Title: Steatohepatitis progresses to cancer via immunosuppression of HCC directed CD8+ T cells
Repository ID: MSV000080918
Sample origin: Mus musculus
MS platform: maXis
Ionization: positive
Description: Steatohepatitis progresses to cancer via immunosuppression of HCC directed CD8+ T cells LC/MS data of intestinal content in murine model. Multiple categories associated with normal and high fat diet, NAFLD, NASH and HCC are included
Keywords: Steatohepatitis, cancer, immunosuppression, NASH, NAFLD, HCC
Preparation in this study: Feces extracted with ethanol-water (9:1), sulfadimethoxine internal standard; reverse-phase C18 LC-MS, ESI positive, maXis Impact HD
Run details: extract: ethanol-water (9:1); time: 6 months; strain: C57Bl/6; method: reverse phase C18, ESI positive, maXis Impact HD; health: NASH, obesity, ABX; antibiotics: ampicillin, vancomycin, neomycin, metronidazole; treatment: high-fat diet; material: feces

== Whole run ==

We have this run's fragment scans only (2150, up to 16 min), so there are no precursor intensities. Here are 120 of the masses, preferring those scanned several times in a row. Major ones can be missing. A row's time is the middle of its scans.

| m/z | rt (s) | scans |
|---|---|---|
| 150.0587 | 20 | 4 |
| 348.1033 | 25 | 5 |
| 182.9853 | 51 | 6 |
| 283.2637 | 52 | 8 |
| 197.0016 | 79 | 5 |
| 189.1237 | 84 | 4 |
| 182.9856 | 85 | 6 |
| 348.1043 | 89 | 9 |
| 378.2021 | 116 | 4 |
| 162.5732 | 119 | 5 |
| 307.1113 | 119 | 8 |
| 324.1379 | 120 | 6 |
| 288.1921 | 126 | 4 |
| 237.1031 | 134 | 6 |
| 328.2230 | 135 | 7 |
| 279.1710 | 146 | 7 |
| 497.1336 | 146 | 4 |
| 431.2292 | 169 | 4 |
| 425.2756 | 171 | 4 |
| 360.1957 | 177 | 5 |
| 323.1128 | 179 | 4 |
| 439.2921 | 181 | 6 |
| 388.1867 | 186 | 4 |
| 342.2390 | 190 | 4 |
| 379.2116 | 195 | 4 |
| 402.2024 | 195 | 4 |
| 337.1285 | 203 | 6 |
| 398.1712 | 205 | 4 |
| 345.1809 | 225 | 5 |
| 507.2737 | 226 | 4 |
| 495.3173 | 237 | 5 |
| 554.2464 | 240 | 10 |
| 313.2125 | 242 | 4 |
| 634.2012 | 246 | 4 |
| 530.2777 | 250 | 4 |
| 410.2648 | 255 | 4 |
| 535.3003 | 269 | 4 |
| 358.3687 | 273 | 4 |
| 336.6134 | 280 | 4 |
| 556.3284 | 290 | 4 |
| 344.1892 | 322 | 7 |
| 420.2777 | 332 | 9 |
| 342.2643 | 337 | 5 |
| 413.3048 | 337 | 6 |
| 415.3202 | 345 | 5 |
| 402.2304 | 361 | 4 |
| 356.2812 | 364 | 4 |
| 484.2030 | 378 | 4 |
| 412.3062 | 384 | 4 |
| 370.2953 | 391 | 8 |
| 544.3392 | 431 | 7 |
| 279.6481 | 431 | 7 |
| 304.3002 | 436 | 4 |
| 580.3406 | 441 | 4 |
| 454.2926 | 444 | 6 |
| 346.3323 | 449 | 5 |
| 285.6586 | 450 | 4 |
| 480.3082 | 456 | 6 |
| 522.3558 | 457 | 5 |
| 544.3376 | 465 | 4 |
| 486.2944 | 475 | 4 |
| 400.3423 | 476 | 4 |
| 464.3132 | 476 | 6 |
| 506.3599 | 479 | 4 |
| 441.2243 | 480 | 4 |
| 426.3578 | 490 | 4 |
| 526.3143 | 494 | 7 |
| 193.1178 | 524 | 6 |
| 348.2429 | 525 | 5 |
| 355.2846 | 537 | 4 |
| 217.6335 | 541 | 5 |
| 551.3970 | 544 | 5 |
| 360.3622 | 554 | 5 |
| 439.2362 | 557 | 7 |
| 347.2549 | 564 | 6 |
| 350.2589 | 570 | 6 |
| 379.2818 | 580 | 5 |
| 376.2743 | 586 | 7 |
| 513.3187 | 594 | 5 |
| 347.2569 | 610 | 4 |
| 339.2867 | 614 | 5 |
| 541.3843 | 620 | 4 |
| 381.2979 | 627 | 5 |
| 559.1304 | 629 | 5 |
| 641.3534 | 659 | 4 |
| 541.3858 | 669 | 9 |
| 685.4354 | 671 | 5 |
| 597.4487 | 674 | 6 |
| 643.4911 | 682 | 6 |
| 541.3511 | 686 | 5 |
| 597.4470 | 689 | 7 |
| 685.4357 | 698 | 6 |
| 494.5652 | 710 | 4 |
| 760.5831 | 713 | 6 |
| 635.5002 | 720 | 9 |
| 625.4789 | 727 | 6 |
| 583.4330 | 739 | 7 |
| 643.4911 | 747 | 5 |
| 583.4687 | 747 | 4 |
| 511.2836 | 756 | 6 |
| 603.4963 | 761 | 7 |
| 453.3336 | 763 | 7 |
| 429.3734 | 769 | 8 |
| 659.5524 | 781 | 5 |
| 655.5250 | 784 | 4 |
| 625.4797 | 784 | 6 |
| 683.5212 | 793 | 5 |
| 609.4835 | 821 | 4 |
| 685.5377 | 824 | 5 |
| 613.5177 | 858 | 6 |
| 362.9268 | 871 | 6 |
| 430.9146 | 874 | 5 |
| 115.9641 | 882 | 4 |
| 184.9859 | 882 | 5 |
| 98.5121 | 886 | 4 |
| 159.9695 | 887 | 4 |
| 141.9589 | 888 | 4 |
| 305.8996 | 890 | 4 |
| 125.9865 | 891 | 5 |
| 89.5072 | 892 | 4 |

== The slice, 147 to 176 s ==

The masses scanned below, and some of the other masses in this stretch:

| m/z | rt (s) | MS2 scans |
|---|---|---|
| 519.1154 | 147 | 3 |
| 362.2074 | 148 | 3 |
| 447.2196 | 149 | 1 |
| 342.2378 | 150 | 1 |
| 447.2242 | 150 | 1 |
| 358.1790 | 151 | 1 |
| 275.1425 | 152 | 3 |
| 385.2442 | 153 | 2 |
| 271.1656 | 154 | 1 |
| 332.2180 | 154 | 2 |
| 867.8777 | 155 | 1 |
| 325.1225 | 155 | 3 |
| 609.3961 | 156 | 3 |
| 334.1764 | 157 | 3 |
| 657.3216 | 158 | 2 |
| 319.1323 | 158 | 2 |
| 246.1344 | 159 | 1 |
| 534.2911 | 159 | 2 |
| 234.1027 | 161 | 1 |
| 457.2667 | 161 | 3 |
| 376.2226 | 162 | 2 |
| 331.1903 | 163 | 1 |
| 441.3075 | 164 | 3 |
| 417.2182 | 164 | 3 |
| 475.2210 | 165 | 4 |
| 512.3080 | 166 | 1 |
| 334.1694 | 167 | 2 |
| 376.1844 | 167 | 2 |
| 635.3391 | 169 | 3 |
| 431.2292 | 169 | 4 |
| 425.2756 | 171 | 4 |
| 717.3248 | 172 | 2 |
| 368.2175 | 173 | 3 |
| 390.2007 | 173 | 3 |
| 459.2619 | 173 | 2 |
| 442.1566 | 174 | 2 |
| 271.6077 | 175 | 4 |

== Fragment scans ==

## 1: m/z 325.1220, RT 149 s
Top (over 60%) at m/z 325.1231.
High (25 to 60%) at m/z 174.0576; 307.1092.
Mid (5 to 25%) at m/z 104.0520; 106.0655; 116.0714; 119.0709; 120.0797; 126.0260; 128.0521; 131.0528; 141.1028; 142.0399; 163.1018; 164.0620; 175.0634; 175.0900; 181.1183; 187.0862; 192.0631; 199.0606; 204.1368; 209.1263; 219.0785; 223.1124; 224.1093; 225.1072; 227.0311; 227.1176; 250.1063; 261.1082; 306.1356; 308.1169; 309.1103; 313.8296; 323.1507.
Best ion formula, uncertain: C15H21N2O4S+. A better scan would help confirm this.
Peak formulas, by exact mass:
  104.0520 C4H10NS+
  106.0655 C7H8N+
  116.0714 C5H10NO2+
  119.0709 C5H11O3+
  120.0797 C8H10N+
  128.0521 C6H10NS+
  131.0528 C6H11OS+
  141.1028 C7H13N2O+
  174.0576 C7H12NO2S+
  175.0900 C7H15N2OS+
  187.0862 C11H11N2O+
  204.1368 C13H18NO+
  209.1263 C11H17N2O2+
  225.1072 C11H17N2OS+
  227.1176 C14H15N2O+
  250.1063 C13H16NO4+
  261.1082 C14H17N2OS+
  307.1092 C15H19N2O3S+
  325.1231 precursor

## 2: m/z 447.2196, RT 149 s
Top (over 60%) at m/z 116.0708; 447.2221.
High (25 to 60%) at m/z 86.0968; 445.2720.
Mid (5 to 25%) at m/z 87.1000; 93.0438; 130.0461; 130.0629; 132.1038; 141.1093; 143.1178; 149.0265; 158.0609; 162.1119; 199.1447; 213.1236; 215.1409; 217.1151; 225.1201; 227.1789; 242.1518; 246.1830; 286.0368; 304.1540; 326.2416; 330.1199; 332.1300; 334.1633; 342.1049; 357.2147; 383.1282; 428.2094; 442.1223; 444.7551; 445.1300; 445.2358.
Best ion formula, uncertain: C20H32N4NaO6+. This ion alone may not settle the call.
Peak formulas, by exact mass:
  86.0968 C5H12N+
  116.0708 C5H10NO2+
  130.0629 C7H9NNa+
  141.1093 C4H14N4Na+
  143.1178 C7H15N2O+
  158.0609 C10H8NO+
  162.1119 C7H16NO3+
  217.1151 C7H18N2NaO4+
  326.2416 C17H32N3O3+
  447.2221 precursor

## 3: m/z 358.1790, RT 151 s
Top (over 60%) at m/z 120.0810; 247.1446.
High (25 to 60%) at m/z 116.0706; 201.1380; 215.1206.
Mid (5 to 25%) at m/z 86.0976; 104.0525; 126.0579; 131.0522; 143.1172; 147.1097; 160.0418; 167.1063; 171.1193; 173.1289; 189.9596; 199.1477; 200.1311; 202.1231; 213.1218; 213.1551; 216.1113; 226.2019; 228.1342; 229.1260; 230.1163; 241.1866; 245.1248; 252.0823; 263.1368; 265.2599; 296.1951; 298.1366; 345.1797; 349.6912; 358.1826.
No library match. Candidate ion formulas, none certain: C16H28N3O4S+ 0.09. Low-mass fragments fit 120.0810 C8H10N+, 116.0706 C5H10NO2+, 86.0976 C5H12N+. Commonly read as 120.0810 (phenylalanine immonium), 86.0976 (leucine or isoleucine immonium), though other structures fit.

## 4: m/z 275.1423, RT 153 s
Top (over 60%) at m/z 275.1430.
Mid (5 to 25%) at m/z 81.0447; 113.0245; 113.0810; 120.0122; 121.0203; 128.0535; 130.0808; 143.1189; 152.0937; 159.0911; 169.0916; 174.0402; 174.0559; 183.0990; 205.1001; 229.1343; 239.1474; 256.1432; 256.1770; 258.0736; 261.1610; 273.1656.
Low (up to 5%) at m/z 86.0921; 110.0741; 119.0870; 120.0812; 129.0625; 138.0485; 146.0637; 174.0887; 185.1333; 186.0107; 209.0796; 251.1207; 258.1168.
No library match. Candidate ion formulas, none certain: C12H23N2O3S+ 0.38. Precursor loses NH3 to 258.1168. Low-mass fragments fit 120.0812 C8H10N+, 113.0245 C5H5O3+. Commonly read as 120.0812 (phenylalanine immonium), though other structures fit.

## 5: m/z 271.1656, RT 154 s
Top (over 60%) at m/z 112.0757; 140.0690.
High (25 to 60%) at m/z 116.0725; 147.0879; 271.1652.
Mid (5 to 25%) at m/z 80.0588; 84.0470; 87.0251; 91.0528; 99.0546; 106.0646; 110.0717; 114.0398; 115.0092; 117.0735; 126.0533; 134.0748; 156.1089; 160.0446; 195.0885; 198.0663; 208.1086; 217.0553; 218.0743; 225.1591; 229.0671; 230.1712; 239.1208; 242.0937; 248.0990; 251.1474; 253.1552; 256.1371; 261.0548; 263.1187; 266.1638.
Best ion formula, uncertain: C13H23N2O4+.
Peak formulas, by exact mass:
  91.0528 C7H7+
  99.0546 C4H7N2O+
  106.0646 C7H8N+
  112.0757 C6H10NO+
  126.0533 C6H8NO2+
  140.0690 C7H10NO2+
  225.1591 C12H21N2O2+
  253.1552 C13H21N2O3+
  271.1652 precursor

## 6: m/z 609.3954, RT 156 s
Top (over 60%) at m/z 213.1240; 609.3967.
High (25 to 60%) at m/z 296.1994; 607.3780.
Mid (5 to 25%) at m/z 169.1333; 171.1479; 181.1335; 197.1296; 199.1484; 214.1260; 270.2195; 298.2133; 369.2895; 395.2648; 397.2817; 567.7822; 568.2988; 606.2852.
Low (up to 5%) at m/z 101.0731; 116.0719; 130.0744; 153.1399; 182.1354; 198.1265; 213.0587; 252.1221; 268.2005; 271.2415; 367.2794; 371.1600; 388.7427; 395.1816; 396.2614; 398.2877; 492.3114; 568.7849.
Ion C30H53N6O7+, likely [M+H]+ of C30H52N6O7; structure open.
Peak formulas, by exact mass:
  153.1399 C9H17N2+
  169.1333 C9H17N2O+
  181.1335 C10H17N2O+
  197.1296 C10H17N2O2+
  199.1484 C15H19+
  213.1240 C10H17N2O3+
  395.1816 C19H27N2O7+
  396.2614 C19H34N5O4+
  492.3114 C26H42N3O6+
  609.3967 precursor

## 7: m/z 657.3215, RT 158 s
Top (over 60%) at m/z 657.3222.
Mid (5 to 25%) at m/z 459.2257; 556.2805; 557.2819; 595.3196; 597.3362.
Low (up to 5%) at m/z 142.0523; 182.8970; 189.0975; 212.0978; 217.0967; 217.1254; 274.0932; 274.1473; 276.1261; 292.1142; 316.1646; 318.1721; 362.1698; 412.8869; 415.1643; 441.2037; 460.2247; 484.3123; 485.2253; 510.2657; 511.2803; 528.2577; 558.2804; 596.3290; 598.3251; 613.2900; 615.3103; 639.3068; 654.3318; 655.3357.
Best ion formula, uncertain: C30H46N6NaO9+. This ion alone may not settle the call.
Peak formulas, by exact mass:
  217.1254 C6H18N4NaO3+
  274.1473 C8H21N5NaO4+
  556.2805 C28H38N5O7+
  595.3196 C29H44N6NaO6+
  598.3251 C29H45N5NaO7+
  615.3103 C28H44N6NaO8+
  639.3068 C30H44N6NaO8+
  657.3222 precursor

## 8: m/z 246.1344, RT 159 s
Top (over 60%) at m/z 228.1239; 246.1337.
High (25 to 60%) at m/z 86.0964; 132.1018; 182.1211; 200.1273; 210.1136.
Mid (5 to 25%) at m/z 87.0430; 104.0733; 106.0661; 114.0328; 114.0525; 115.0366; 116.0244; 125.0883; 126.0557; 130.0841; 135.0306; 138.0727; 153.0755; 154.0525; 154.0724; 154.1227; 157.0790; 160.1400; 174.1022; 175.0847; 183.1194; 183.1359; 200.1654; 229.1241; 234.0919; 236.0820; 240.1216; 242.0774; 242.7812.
Best ion formula, uncertain: C11H20NO5+. Likely class: Carboxylic acids and derivatives.
Peak formulas, by exact mass:
  86.0964 C5H12N+
  87.0430 C4H7O2+
  106.0661 C7H8N+
  126.0557 C6H8NO2+
  132.1018 C6H14NO2+
  153.0755 C5H13O5+
  154.0724 C4H12NO5+
  154.1227 C9H16NO+
  200.1273 C10H18NO3+
  210.1136 C11H16NO3+
  228.1239 C11H18NO4+
  246.1337 precursor

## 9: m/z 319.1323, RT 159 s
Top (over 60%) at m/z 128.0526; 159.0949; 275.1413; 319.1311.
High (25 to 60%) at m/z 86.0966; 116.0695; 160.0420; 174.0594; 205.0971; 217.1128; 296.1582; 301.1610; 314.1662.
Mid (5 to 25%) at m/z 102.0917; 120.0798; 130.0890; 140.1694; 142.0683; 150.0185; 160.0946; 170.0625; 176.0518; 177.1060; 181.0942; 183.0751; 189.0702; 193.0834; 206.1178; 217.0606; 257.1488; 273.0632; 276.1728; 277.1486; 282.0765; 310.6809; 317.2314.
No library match. Formula: undetermined. Precursor loses CO2 to 275.1413. Low-mass fragments fit 116.0695 C5H10NO2+, 86.0966 C5H12N+. Commonly read as 86.0966 (leucine or isoleucine immonium), though other structures fit.

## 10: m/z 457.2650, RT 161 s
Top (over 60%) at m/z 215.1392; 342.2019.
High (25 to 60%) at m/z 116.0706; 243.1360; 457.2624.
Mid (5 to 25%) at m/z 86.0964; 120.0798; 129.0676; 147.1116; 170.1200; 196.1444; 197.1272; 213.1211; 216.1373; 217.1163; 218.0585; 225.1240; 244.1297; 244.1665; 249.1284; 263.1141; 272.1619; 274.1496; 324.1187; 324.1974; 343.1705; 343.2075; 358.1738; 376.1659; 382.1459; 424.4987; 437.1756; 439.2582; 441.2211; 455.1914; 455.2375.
Ion C21H37N4O7+, likely [M+H]+ of C21H36N4O7; structure open. Likely class: Carboxylic acids and derivatives.
Peak formulas, by exact mass:
  86.0964 C5H12N+
  116.0706 C5H10NO2+
  120.0798 C8H10N+
  147.1116 C6H15N2O2+
  196.1444 C10H18N3O+
  197.1272 C10H17N2O2+
  215.1392 C10H19N2O3+
  216.1373 C14H18NO+
  217.1163 C9H17N2O4+
  225.1240 C11H17N2O3+
  244.1297 C10H18N3O4+
  244.1665 C11H22N3O3+
  249.1284 C18H17O+
  263.1141 C11H19O7+
  272.1619 C12H22N3O4+
  342.2019 C16H28N3O5+
  358.1738 C19H24N3O4+
  439.2582 C21H35N4O6+
  457.2624 precursor
Structure candidates for C21H36N4O7 [M+H]+, most likely first:
  CC(C)CC(NC(=O)C(N)CCC(=O)O)C(=O)NC(C(=O)N1CCCC1C(=O)O)C(C)C (in silico) (7%)
  CCC(C)C(NC(=O)C(N)CCC(=O)O)C(=O)NC(C(=O)N1CCCC1C(=O)O)C(C)C (in silico) (6%)
  other (87%)

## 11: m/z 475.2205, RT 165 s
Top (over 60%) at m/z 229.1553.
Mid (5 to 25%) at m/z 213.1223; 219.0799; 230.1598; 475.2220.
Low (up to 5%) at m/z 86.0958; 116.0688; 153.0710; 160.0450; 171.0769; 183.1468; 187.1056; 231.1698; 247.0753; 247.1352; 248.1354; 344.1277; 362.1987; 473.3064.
Ion C20H35N4O7S+, likely [M+H]+ of C20H34N4O7S; structure open.
Peak formulas, by exact mass:
  213.1223 C10H17N2O3+
  229.1553 C11H21N2O3+
  475.2220 precursor
Structure candidates for C20H34N4O7S [M+H]+, most likely first:
  CCC(C)C(NC(=O)C1CCCN1C(=O)C(CCSC)NC(=O)C(N)CC(=O)O)C(=O)O (in silico) (12%)
  CSCCC(NC(=O)C(N)CC(=O)O)C(=O)N1CCCC1C(=O)NC(CC(C)C)C(=O)O (in silico) (4%)
  other (84%)

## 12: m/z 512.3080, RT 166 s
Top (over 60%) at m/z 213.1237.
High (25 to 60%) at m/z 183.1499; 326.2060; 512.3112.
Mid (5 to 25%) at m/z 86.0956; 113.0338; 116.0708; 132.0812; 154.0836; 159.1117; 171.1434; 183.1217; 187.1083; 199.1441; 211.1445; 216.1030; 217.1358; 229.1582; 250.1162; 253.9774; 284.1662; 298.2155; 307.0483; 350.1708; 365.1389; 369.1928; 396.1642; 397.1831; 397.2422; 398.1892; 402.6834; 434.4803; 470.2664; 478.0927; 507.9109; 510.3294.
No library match. Formula: undetermined. Low-mass fragments fit 132.0812 C9H10N+, 116.0708 C5H10NO2+, 86.0956 C5H12N+.

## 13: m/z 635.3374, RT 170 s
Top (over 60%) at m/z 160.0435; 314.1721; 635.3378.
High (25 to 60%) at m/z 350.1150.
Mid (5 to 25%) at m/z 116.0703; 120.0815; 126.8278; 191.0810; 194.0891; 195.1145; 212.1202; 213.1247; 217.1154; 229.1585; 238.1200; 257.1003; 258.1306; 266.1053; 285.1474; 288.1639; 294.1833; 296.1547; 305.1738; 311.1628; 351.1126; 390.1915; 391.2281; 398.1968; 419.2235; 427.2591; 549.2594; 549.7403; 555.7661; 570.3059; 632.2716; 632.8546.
Best ion formula, uncertain: C30H47N6O9+. A better scan would help confirm this.
Peak formulas, by exact mass:
  116.0703 C5H10NO2+
  120.0815 C8H10N+
  191.0810 C10H11N2O2+
  195.1145 C10H15N2O2+
  213.1247 C10H17N2O3+
  229.1585 C16H21O+
  266.1053 C14H12N5O+
  288.1639 C11H22N5O4+
  296.1547 C9H22N5O6+
  351.1126 C11H19N4O9+
  390.1915 C21H28NO6+
  398.1968 C23H28NO5+
  549.2594 C26H37N4O9+
  635.3378 precursor

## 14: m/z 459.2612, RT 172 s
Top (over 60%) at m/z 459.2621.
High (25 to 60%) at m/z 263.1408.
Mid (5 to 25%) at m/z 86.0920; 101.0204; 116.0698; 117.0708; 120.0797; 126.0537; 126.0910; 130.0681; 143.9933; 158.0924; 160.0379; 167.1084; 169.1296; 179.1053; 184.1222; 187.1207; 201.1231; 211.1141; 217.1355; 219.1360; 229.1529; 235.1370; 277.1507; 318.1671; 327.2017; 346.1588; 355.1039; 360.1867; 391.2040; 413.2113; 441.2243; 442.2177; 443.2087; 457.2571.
Ion C21H39N4O5S+, likely [M+H]+ of C21H38N4O5S; structure open. A better scan would help confirm this.
Peak formulas, by exact mass:
  116.0698 C5H10NO2+
  117.0708 C9H9+
  120.0797 C8H10N+
  126.0910 C7H12NO+
  130.0681 C6H12NS+
  143.9933 C4H2NO5+
  158.0924 C6H12N3O2+
  167.1084 C10H15O2+
  201.1231 C9H17N2O3+
  211.1141 C12H19OS+
  229.1529 C11H21N2O3+
  235.1370 C11H23O3S+
  277.1507 C10H21N4O5+
  318.1671 C18H24NO4+
  346.1588 C18H24N3O2S+
  413.2113 C20H33N2O5S+
  459.2621 precursor

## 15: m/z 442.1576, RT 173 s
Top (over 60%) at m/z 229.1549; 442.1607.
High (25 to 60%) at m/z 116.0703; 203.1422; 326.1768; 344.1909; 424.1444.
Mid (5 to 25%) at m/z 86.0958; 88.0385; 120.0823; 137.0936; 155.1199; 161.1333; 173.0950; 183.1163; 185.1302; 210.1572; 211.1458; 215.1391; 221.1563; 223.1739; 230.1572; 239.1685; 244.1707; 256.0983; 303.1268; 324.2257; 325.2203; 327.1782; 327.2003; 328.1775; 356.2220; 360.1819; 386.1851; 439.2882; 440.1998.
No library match. Formula: undetermined. Precursor loses H2O to 424.1444. Low-mass fragments fit 116.0703 C5H10NO2+, 88.0385 C3H6NO2+, 86.0958 C5H12N+. Commonly read as 86.0958 (leucine or isoleucine immonium), though other structures fit.

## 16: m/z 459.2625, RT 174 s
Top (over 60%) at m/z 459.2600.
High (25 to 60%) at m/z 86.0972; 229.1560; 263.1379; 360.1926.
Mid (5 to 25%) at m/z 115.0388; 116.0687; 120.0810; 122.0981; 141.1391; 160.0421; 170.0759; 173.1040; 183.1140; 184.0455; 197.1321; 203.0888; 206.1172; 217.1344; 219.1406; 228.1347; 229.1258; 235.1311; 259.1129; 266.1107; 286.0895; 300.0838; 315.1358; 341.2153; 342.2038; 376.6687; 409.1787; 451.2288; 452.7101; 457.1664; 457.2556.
Ion C21H39N4O5S+, likely [M+H]+ of C21H38N4O5S; structure open. A better scan would help confirm this.
Peak formulas, by exact mass:
  86.0972 C5H12N+
  115.0388 C5H7O3+
  120.0810 C8H10N+
  122.0981 C8H12N+
  141.1391 C8H17N2+
  160.0421 C6H10NO2S+
  173.1040 C6H13N4O2+
  183.1140 C9H15N2O2+
  197.1321 C15H17+
  203.0888 C13H15S+
  206.1172 C12H16NO2+
  219.1406 C11H23O2S+
  228.1347 C10H18N3O3+
  229.1258 C12H21O2S+
  229.1560 C11H21N2O3+
  259.1129 C11H19N2O3S+
  263.1379 C14H19N2O3+
  266.1107 C12H16N3O4+
  315.1358 C14H23N2O4S+
  360.1926 C16H30N3O4S+
  459.2600 precursor

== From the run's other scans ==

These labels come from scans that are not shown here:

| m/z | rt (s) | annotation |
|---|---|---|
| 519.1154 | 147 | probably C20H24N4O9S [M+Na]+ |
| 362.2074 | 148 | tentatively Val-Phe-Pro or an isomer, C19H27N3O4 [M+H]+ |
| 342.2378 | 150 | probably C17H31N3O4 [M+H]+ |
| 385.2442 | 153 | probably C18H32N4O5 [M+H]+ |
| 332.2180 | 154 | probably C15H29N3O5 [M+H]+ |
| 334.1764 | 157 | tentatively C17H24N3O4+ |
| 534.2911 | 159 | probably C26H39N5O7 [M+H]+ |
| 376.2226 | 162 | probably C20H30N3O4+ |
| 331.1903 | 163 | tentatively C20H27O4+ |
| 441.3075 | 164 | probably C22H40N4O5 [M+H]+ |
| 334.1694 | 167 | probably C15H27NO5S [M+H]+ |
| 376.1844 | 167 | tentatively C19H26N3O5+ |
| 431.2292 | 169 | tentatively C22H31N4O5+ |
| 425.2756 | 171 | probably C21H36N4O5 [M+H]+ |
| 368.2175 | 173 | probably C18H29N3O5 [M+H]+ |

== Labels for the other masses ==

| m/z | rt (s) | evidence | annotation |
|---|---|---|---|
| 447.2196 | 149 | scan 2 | tentatively C20H32N4NaO6+ |
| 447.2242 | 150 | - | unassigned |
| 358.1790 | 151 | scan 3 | unassigned |
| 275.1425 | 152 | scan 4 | unassigned |
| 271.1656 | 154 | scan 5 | tentatively C13H23N2O4+ |
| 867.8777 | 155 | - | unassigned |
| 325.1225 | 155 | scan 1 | tentatively C15H21N2O4S+ |
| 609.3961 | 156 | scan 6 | probably C30H52N6O7 [M+H]+ |
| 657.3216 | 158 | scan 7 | tentatively C30H46N6NaO9+ |
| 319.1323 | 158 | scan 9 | unassigned |
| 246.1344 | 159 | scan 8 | tentatively C11H20NO5+ |
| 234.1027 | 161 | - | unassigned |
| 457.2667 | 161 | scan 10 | probably C21H36N4O7 [M+H]+ |
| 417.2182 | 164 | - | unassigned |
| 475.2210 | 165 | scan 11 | probably C20H34N4O7S [M+H]+ |
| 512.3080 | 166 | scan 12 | unassigned |
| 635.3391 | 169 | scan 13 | tentatively C30H47N6O9+ |
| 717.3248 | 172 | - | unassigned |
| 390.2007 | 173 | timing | probably [M+Na]+ of the molecule that gives 368.2175 (C18H29N3O5) |
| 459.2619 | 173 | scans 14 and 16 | probably C21H38N4O5S [M+H]+ |
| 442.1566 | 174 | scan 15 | unassigned |
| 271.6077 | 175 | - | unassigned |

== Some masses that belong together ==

- At 173 s, 2 masses probably come from one molecule, C18H29N3O5: 368.2175 [M+H]+ and 390.2007 [M+Na]+.